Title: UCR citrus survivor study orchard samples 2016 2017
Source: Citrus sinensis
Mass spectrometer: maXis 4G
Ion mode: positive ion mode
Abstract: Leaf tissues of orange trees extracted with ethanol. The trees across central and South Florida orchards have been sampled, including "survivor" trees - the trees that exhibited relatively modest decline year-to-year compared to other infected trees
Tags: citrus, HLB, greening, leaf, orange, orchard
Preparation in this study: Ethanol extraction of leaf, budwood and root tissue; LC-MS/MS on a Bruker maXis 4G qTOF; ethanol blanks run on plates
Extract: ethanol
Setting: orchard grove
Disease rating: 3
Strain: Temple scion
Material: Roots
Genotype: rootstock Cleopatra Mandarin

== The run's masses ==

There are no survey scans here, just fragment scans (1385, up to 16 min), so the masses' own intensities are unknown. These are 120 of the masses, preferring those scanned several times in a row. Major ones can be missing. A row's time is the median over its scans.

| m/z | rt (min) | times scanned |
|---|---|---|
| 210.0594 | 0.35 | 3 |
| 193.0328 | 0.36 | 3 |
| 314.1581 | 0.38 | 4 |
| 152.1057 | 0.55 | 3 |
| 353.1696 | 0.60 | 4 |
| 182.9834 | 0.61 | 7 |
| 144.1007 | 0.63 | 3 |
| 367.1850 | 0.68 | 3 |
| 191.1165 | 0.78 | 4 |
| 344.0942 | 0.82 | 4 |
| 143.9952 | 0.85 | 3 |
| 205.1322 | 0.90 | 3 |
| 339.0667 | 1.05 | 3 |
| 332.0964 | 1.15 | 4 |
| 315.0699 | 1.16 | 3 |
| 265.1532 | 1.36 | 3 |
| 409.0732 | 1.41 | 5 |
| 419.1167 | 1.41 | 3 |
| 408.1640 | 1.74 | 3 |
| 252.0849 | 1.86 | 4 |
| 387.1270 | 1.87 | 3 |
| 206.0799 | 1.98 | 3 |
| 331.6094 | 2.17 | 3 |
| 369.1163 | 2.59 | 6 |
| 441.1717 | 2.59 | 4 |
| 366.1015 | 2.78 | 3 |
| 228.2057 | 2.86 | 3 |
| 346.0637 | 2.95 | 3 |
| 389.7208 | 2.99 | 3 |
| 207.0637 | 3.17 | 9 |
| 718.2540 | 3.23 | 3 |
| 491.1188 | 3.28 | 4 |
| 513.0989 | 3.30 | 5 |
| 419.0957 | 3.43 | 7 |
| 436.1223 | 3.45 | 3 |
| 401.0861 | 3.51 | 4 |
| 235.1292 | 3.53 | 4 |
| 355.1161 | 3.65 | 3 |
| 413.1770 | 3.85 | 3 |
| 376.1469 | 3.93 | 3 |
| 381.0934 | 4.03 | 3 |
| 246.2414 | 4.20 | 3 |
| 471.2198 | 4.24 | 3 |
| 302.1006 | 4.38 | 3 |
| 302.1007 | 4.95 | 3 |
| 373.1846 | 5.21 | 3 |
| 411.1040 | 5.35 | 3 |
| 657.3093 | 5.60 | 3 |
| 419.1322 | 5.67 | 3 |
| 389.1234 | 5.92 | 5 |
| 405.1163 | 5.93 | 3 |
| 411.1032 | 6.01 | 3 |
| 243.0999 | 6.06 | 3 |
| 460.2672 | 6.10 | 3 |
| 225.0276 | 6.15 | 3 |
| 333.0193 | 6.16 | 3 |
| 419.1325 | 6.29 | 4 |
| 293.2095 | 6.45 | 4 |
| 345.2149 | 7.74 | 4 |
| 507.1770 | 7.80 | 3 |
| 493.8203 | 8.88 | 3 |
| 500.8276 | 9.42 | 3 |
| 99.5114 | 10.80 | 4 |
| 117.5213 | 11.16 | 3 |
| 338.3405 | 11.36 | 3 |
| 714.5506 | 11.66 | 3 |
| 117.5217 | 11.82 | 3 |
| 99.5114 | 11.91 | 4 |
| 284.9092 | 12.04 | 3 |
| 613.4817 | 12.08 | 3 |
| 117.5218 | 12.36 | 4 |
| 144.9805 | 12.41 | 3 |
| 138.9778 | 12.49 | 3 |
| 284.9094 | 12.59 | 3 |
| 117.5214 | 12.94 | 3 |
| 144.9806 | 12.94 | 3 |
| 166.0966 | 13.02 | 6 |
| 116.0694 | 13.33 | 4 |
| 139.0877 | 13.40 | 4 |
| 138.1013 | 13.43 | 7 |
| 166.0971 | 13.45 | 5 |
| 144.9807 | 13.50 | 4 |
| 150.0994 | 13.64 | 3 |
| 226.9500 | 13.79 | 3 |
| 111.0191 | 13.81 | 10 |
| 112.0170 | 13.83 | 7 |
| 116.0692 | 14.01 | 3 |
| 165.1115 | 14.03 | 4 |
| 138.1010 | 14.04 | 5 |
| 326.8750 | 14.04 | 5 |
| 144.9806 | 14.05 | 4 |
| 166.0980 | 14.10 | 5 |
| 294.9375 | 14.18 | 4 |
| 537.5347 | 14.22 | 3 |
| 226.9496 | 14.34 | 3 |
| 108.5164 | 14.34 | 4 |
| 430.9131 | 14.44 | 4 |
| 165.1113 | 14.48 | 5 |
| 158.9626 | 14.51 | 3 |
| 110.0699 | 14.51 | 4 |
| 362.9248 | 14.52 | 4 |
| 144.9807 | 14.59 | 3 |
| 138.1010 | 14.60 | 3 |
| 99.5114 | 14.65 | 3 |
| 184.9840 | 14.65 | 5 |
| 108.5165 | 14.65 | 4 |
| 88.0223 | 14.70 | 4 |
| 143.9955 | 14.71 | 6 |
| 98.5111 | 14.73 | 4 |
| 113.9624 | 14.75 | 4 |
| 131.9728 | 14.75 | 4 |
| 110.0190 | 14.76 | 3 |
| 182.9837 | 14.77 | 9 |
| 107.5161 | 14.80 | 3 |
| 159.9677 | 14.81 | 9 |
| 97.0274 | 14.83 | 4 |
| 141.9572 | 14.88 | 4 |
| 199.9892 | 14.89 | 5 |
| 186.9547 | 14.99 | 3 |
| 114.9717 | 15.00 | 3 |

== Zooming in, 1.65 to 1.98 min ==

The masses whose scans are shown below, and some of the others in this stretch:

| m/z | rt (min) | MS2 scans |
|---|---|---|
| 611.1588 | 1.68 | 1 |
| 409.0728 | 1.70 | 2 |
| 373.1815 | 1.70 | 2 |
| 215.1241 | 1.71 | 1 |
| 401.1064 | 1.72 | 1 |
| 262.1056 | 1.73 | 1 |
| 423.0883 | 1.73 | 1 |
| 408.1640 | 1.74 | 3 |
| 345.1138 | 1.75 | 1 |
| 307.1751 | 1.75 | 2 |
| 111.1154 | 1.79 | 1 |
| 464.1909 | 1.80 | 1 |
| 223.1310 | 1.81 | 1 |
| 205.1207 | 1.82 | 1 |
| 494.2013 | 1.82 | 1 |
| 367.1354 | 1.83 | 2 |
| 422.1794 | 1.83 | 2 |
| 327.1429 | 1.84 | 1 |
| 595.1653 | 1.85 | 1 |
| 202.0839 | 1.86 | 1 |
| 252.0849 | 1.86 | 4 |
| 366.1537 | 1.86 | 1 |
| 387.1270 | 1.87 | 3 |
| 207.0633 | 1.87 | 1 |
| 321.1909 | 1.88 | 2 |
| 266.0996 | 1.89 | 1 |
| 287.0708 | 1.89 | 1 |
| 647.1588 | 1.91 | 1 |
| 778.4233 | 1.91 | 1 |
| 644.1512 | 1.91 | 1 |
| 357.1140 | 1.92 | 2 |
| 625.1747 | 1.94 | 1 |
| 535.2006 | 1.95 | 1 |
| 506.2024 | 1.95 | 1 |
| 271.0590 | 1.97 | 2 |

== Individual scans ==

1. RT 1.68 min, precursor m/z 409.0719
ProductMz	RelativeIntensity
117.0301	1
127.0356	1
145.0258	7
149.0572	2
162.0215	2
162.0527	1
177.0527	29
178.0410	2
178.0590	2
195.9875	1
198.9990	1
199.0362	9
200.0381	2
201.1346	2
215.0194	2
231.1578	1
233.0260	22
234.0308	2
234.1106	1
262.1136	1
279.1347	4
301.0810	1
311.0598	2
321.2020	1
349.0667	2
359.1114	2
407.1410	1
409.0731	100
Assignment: [M+Na]+ of C16H18O11, probably O-Feruloylgalactaric acid, COc1cc(C=CC(=O)OC(C(=O)O)C(O)C(O)C(O)C(=O)O)ccc1O.
Candidates for C16H18O11 [M+Na]+, with the chance of each: 0.81 O-Feruloylgalactaric acid, COc1cc(C=CC(=O)OC(C(=O)O)C(O)C(O)C(O)C(=O)O)ccc1O | 0.19 something else
Peak assignments: 409.0731 = C16H18NaO11+ (precursor) | 233.0260 = C6H10NaO8+ | 215.0194 = C8H7O7+ | 199.0362 = C10H8NaO3+ | 177.0527 = C8H10NaO3+ | 149.0572 = C7H10NaO2+ | 145.0258 = C7H6NaO2+ | 127.0356 = C4H8NaO3+ | 117.0301 = C6H6NaO+

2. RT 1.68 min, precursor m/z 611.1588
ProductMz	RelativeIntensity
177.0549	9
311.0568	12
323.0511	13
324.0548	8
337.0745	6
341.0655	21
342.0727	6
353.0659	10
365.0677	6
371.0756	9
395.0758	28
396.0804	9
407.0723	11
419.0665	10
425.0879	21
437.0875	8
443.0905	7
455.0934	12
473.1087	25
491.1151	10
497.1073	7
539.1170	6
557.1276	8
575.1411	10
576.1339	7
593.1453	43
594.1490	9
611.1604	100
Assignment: The ion is C27H31O16+.
Peak assignments: 611.1604 = C27H31O16+ (precursor) | 593.1453 = C27H29O15+ (loss of H2O) | 575.1411 = C27H27O14+ (loss of 2 H2O) | 557.1276 = C27H25O13+ (loss of 3 H2O) | 539.1170 = C27H23O12+ | 497.1073 = C25H21O11+ | 491.1151 = C23H23O12+ | 473.1087 = C23H21O11+ | 419.0665 = C12H19O16+ | 371.0756 = C19H15O8+ | 365.0677 = C13H17O12+ | 353.0659 = C19H13O7+ | 341.0655 = C18H13O7+ | 337.0745 = C12H17O11+ | 311.0568 = C17H11O6+ | 177.0549 = C10H9O3+

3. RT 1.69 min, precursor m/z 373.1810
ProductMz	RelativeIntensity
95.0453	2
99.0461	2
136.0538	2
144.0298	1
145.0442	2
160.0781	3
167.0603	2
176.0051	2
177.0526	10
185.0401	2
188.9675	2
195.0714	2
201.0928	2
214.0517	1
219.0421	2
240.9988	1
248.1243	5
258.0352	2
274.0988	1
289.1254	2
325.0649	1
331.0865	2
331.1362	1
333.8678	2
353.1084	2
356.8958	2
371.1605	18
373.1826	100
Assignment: Ion formula probably C16H30NaO8+. Another ion of the same compound would help confirm this.

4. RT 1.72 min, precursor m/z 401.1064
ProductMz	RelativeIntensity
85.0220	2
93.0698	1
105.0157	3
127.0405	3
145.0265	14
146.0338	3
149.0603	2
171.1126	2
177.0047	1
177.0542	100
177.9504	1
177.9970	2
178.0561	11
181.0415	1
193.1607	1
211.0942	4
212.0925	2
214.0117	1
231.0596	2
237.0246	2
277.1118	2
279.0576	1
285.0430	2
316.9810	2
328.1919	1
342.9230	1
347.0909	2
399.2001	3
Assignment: C17H21O11+; most likely C17H20O11 as [M+H]+. No structure assigned. Another ion of the same compound would help confirm this.
Peak assignments: 177.0542 = C10H9O3+

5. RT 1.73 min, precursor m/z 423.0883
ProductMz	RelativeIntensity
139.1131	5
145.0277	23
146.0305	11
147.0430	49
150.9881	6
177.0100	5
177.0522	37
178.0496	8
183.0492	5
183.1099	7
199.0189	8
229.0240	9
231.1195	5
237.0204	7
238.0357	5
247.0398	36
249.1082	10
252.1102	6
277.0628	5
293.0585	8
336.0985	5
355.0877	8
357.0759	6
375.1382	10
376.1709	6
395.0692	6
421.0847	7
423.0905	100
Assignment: Elutes with scan 4, and the two masses fit one molecule, C17H20O11, as [M+H]+ there and [M+Na]+ here. That would make the ion C17H20NaO11+.
Candidates for C17H20O11 [M+Na]+, with the chance of each: 0.19 COc1cc(C=CC(=O)OC(C(=O)O)C(O)C(OC)C(O)C(=O)O)ccc1O | 0.81 something else
Peak assignments: 357.0759 = C13H18NaO10+ (loss of C4H2O) | 237.0204 = C5H10NaO9+ | 183.0492 = C5H11O7+ | 177.0522 = C8H10NaO3+ | 147.0430 = C9H7O2+ | 145.0277 = C9H5O2+

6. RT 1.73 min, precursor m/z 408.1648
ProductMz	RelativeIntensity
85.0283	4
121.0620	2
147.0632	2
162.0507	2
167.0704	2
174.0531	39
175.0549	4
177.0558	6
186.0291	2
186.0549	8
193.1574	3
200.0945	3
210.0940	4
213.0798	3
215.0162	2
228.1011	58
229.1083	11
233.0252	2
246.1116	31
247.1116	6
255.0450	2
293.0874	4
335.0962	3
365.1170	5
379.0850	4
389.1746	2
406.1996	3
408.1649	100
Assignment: C20H26NO8+; most likely C20H25NO8 as [M+H]+. No structure assigned.
Peak assignments: 408.1649 = C20H26NO8+ (precursor) | 247.1116 = C18H15O+ | 246.1116 = C14H16NO3+ | 229.1083 = C11H17O5+ | 228.1011 = C14H14NO2+ | 193.1574 = C13H21O+ | 186.0549 = C11H8NO2+ | 177.0558 = C10H9O3+ | 85.0283 = C4H5O2+

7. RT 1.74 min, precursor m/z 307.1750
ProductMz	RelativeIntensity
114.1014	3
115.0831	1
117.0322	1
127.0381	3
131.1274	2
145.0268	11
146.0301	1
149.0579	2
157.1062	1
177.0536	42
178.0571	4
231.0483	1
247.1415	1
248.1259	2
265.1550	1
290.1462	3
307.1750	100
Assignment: Tentative: Feruloyl agmatine (C15H22N4O3, [M+H]+), COc1cc(C=CC(=O)NCCCCN=C(N)N)ccc1O, or a close isomer.
Peak assignments: 307.1750 = C15H23N4O3+ (precursor) | 177.0536 = C10H9O3+ | 114.1014 = C5H12N3+

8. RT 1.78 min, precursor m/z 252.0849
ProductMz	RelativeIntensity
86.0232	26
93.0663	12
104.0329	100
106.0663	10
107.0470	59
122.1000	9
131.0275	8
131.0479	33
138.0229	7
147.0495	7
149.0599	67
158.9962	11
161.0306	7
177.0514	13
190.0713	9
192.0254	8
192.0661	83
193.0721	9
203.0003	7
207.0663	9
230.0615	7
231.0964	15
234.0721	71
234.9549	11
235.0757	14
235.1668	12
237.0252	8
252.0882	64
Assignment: C12H14NO5+; most likely C12H13NO5 as [M+H]+. No structure assigned.
Candidates for C12H13NO5 [M+H]+, with the chance of each: 0.21 O=C(O)CC(=O)NC(CC(=O)O)c1ccccc1 (in silico) | 0.79 something else
Peak assignments: 252.0882 = C12H14NO5+ (precursor) | 207.0663 = C11H11O4+ (loss of CH3NO) | 192.0661 = C10H10NO3+ (loss of C2H4O2) | 149.0599 = C9H9O2+ | 131.0479 = C9H7O+ | 106.0663 = C7H8N+ | 104.0329 = C3H6NO3+ | 86.0232 = C3H4NO2+

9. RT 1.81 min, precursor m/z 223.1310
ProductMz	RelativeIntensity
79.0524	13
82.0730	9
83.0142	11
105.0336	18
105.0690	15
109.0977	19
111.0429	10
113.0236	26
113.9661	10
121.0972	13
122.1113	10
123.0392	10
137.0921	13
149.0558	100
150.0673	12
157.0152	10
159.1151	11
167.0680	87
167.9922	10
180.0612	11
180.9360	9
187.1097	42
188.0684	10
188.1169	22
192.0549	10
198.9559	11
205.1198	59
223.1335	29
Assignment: The ion is C13H19O3+. This scan alone may not settle the call. Some main peaks are unassigned, so the spectrum may be mixed.

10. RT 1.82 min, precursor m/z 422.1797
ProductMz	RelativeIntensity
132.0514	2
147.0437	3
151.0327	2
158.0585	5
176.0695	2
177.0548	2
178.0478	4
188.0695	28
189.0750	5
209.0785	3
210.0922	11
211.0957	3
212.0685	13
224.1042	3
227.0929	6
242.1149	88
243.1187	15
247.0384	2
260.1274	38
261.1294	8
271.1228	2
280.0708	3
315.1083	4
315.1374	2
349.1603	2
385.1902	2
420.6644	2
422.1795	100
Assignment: C21H28NO8+; most likely C21H27NO8 as [M+H]+. No structure assigned.
Candidates for C21H27NO8 [M+H]+, with the chance of each: 0.12 COc1c2c(nc3ccccc13)OC(C)(C)C(OC1OC(CO)C(O)C(O)C1O)C2 (in silico) | 0.88 something else
Peak assignments: 422.1795 = C21H28NO8+ (precursor) | 315.1083 = C14H19O8+ | 260.1274 = C15H18NO3+ | 227.0929 = C11H15O5+ | 212.0685 = C13H10NO2+ | 210.0922 = C14H12NO+ | 188.0695 = C11H10NO2+ | 158.0585 = C10H8NO+

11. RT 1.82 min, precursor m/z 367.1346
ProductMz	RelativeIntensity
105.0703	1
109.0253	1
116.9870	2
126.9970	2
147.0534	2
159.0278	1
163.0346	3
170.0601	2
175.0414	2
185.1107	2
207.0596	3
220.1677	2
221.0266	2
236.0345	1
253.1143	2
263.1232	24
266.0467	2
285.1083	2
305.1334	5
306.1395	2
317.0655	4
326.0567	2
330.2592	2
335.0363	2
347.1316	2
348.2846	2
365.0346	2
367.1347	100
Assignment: Ion formula probably C16H24NaO8+. This scan alone may not settle the call.
Peak assignments: 367.1347 = C16H24NaO8+ (precursor) | 305.1334 = C15H22NaO5+ (loss of CH2O3) | 263.1232 = C13H20NaO4+ | 221.0266 = C5H10NaO8+ | 159.0278 = C6H7O5+ | 109.0253 = C4H6NaO2+ | 105.0703 = C8H9+

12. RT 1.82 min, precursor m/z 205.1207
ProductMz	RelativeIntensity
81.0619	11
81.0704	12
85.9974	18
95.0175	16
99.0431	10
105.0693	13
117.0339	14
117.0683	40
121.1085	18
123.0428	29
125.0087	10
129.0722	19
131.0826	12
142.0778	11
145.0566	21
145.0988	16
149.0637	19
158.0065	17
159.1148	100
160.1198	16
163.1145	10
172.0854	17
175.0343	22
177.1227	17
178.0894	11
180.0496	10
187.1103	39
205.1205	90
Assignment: Ion formula probably C13H17O2+.

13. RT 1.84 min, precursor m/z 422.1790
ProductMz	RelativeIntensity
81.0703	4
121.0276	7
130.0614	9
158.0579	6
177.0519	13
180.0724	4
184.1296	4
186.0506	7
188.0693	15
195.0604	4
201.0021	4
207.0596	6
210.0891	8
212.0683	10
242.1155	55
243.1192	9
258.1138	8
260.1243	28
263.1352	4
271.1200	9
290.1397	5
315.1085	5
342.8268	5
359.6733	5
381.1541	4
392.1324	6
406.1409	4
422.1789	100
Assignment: C22H24N5O4+; most likely C22H23N5O4 as [M+H]+. No structure assigned. This scan alone may not settle the call.
Peak assignments: 422.1789 = C22H24N5O4+ (precursor) | 392.1324 = C20H18N5O4+ (loss of C2H6) | 381.1541 = C20H21N4O4+ (loss of C2H3N) | 315.1085 = C15H15N4O4+ | 290.1397 = C17H16N5+ | 258.1138 = C15H16NO3+ | 188.0693 = C11H10NO2+ | 186.0506 = C6H8N3O4+ | 130.0614 = C4H8N3O2+ | 121.0276 = C7H5O2+ | 81.0703 = C6H9+

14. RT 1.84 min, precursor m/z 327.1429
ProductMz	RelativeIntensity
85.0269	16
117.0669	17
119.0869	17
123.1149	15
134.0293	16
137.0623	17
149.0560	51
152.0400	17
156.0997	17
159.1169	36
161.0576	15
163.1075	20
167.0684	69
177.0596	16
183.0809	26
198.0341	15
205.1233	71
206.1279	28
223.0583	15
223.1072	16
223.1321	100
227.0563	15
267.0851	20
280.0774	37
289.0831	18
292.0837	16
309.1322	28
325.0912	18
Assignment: Ion formula probably C16H23O7+. This scan alone may not settle the call. Some main peaks are unassigned, so the spectrum may be mixed.

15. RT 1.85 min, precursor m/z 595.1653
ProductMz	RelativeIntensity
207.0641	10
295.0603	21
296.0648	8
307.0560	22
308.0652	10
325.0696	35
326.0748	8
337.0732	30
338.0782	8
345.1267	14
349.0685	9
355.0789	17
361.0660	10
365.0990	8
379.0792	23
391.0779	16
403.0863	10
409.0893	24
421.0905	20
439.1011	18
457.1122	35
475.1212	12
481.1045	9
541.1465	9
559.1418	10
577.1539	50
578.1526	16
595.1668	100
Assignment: Formula C27H30O15, ion [M+H]+. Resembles Vicenin 2 (O=c1cc(-c2ccc(O)cc2)oc2c(C3OC(CO)C(O)C(O)C3O)c(O)c(C3OC(CO)C(O)C(O)C3O)c(O)c12) but not peak for peak; possibly an isomer. The spectrum does not separate it from 5,7-dihydroxy-3-(4-hydroxyphenyl)-6,8-bis[3,4,5-trihydroxy-6-(hydroxymethyl)oxan-2-yl]chromen-4-one (O=c1c(-c2ccc(O)cc2)coc2c(C3OC(CO)C(O)C(O)C3O)c(O)c(C3OC(CO)C(O)C(O)C3O)c(O)c12). (Flavonoids).
Peak assignments: 595.1668 = C27H31O15+ (precursor) | 577.1539 = C27H29O14+ (loss of H2O) | 559.1418 = C27H27O13+ (loss of 2 H2O) | 475.1212 = C23H23O11+ | 457.1122 = C23H21O10+ | 403.0863 = C16H19O12+ | 365.0990 = C21H17O6+ | 355.0789 = C19H15O7+ | 337.0732 = C12H17O11+ | 325.0696 = C18H13O6+ | 295.0603 = C17H11O5+

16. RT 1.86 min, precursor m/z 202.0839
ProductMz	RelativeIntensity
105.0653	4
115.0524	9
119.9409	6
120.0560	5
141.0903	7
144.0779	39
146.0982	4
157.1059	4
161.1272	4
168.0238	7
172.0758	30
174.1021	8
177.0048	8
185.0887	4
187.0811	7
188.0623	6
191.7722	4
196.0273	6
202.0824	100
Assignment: Ion formula probably C10H13NNaO2+.

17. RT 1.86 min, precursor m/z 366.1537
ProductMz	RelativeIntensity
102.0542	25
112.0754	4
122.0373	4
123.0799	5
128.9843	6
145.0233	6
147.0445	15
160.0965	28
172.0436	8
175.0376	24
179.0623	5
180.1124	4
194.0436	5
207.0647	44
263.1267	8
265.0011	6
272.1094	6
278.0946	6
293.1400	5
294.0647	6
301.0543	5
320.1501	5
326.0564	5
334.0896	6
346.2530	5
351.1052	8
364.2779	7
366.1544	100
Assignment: The ion is C18H24NO7+. This scan alone may not settle the call.
Candidates for C18H23NO7 [M+H]+, with the chance of each: 0.14 COc1cc(C=CC(=O)OC2CC(C(=O)[O-])[N+](C)(C)C2)cc(OC)c1O (in silico) | 0.03 COc1cc(C=CC(=O)OC2CCN(C)C(C(=O)O)C2)cc(OC)c1O (in silico) | 0.83 something else
Peak assignments: 366.1544 = C18H24NO7+ (precursor) | 320.1501 = C17H22NO5+ (loss of CH2O2) | 293.1400 = C16H21O5+ (loss of C2H3NO2) | 263.1267 = C15H19O4+ | 207.0647 = C11H11O4+ | 194.0436 = C9H8NO4+ | 175.0376 = C10H7O3+ | 172.0436 = C3H10NO7+ | 160.0965 = C7H14NO3+ | 147.0445 = C9H7O2+ | 123.0799 = C8H11O+ | 112.0754 = C6H10NO+ | 102.0542 = C4H8NO2+

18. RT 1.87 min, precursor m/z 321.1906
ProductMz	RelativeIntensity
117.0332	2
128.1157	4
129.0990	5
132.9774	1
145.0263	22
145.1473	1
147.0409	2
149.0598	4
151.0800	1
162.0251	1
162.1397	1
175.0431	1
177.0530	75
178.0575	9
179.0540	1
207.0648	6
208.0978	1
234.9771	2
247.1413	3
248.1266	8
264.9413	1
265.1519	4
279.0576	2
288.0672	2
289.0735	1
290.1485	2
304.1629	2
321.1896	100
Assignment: C16H25N4O3+; most likely C16H24N4O3 as [M+H]+. No structure assigned. Likely class: Cinnamic acids and derivatives.
Candidates for C16H24N4O3 [M+H]+, with the chance of each: 0.20 CN=C(N)NCCCCNC(=O)C=Cc1ccc(O)c(OC)c1 (in silico) | 0.80 something else
Peak assignments: 321.1896 = C16H25N4O3+ (precursor) | 248.1266 = C14H18NO3+ (loss of C2H7N3) | 149.0598 = C9H9O2+

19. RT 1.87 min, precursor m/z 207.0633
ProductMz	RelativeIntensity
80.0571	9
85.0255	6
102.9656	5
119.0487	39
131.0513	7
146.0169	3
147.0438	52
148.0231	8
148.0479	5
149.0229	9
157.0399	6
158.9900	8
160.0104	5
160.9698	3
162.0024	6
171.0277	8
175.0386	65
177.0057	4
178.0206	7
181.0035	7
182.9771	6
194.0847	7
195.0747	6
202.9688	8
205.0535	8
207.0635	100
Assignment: Ion formula probably C11H11O4+.
Peak assignments: 207.0635 = C11H11O4+ (precursor) | 175.0386 = C10H7O3+ (loss of CH4O) | 149.0229 = C8H5O3+ (loss of C3H6O) | 147.0438 = C9H7O2+ (loss of C2H4O2) | 119.0487 = C8H7O+ (loss of C3H4O3)

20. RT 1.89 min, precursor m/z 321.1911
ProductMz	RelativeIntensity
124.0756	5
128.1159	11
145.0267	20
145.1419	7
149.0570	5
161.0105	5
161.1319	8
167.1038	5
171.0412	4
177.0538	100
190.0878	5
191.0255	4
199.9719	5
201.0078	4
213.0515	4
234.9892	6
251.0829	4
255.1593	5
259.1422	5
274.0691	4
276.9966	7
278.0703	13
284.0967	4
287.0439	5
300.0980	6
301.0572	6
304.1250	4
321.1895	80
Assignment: C16H25N4O3+; most likely C16H24N4O3 as [M+H]+. No structure assigned. Likely class: Cinnamic acids and derivatives.
Candidates for C16H24N4O3 [M+H]+, with the chance of each: 0.20 COc1cc(C=CC(=O)NCCCCCNC(=N)N)ccc1O (in silico) | 0.04 CNCCCCN=C(N)NC(=O)C=Cc1ccc(O)c(OC)c1 | 0.03 COc1cc(C=CC(=O)NCCCCN(C)C(=N)N)ccc1O (in silico) | 0.73 something else
Peak assignments: 321.1895 = C16H25N4O3+ (precursor) | 259.1422 = C15H19N2O2+ (loss of CH6N2O) | 255.1593 = C15H19N4+ | 177.0538 = C10H9O3+ | 161.1319 = C12H17+ | 124.0756 = C7H10NO+

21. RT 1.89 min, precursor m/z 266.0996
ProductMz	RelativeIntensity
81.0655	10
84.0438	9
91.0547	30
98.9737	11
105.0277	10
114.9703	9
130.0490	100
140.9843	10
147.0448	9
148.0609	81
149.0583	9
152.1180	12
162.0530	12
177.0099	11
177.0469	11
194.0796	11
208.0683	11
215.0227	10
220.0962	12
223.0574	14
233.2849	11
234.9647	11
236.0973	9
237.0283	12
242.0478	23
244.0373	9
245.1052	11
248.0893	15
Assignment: The ion is C13H16NO5+. This scan alone may not settle the call.
Candidates for C13H15NO5 [M+H]+, with the chance of each: 0.15 N-Phenylacetylglutamic acid, O=C(O)CCC(NC(=O)Cc1ccccc1)C(=O)O | 0.05 CC(C(=O)O)C(NC(=O)Cc1ccccc1)C(=O)O (in silico) | 0.80 something else
Peak assignments: 248.0893 = C13H14NO4+ (loss of H2O) | 220.0962 = C12H14NO3+ (loss of CH2O2) | 194.0796 = C10H12NO3+ (loss of C3H4O2) | 149.0583 = C9H9O2+ | 148.0609 = C5H10NO4+ | 147.0448 = C9H7O2+ | 130.0490 = C5H8NO3+ | 91.0547 = C7H7+ | 84.0438 = C4H6NO+

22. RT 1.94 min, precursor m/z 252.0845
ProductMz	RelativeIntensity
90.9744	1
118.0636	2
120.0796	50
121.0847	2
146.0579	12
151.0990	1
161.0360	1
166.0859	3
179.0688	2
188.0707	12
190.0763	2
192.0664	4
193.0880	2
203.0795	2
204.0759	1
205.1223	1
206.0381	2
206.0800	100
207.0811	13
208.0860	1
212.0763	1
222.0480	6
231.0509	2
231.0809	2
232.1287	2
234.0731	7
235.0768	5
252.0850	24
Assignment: [M+H]+ of C12H13NO5, probably n-carboxyacetyl-d-phenylalanine, O=C(O)CC(=O)NC(Cc1ccccc1)C(=O)O. Likely class: Carboxylic acids and derivatives.
Candidates for C12H13NO5 [M+H]+, with the chance of each: 0.73 n-carboxyacetyl-d-phenylalanine, O=C(O)CC(=O)NC(Cc1ccccc1)C(=O)O | 0.27 something else
Peak assignments: 252.0850 = C12H14NO5+ (precursor) | 206.0800 = C11H12NO3+ (loss of CH2O2) | 188.0707 = C11H10NO2+ (loss of CH2O2 + H2O) | 120.0796 = C8H10N+ phenylalanine immonium

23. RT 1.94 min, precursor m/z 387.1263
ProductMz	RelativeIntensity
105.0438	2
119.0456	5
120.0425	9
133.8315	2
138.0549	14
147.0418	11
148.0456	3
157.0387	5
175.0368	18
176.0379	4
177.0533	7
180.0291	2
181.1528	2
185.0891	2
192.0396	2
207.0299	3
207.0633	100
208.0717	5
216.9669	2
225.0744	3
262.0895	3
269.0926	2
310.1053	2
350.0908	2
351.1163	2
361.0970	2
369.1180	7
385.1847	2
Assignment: C17H23O10+; most likely C17H22O10 as [M+H]+. No structure assigned. This scan alone may not settle the call.
Peak assignments: 369.1180 = C17H21O9+ (loss of H2O) | 207.0633 = C11H11O4+ | 177.0533 = C10H9O3+

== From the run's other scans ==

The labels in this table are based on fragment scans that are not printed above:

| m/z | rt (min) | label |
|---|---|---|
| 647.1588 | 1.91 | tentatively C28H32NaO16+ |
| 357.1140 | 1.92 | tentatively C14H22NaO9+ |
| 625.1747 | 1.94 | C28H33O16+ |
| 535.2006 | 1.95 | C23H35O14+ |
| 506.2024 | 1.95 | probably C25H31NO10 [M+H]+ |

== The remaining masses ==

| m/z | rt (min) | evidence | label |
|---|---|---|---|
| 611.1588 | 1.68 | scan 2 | C27H31O16+ |
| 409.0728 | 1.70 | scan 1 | likely O-Feruloylgalactaric acid, C16H18O11 [M+Na]+ |
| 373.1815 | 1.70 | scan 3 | tentatively C16H30NaO8+ |
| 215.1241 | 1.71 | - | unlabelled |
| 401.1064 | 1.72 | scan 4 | probably C17H20O11 [M+H]+ |
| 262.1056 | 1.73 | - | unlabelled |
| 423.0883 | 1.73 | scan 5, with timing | probably [M+Na]+ of the molecule that gives 401.1064 (C17H20O11) |
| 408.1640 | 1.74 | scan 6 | probably C20H25NO8 [M+H]+ |
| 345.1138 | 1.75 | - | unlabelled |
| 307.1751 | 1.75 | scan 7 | tentatively Feruloyl agmatine or an isomer, C15H22N4O3 [M+H]+ |
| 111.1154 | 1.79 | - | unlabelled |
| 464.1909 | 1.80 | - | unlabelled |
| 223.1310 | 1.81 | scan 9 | probably C13H19O3+ (the spectrum may be mixed) |
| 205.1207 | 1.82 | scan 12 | tentatively C13H17O2+ |
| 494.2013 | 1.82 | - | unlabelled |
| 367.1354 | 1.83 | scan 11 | tentatively C16H24NaO8+ |
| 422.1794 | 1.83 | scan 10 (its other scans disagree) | probably C21H27NO8 [M+H]+ |
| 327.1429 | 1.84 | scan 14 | tentatively C16H23O7+ (the spectrum may be mixed) |
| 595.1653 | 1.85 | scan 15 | tentatively Vicenin 2 or an isomer, C27H30O15 [M+H]+ |
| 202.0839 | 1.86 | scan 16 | tentatively C10H13NNaO2+ |
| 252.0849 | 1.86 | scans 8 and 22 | likely n-carboxyacetyl-d-phenylalanine, C12H13NO5 [M+H]+ |
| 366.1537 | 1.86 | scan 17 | probably C18H24NO7+ |
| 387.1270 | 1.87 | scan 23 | probably C17H22O10 [M+H]+ |
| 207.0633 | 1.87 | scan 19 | tentatively C11H11O4+ |
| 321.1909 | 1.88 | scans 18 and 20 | probably C16H24N4O3 [M+H]+ |
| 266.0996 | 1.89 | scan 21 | probably C13H16NO5+ |
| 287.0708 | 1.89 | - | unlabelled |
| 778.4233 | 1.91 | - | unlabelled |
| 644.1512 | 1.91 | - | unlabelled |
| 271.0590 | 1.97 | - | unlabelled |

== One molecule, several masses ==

- At 1.72 min, 2 masses probably come from one molecule, C17H20O11: 401.1064 [M+H]+ and 423.0883 [M+Na]+.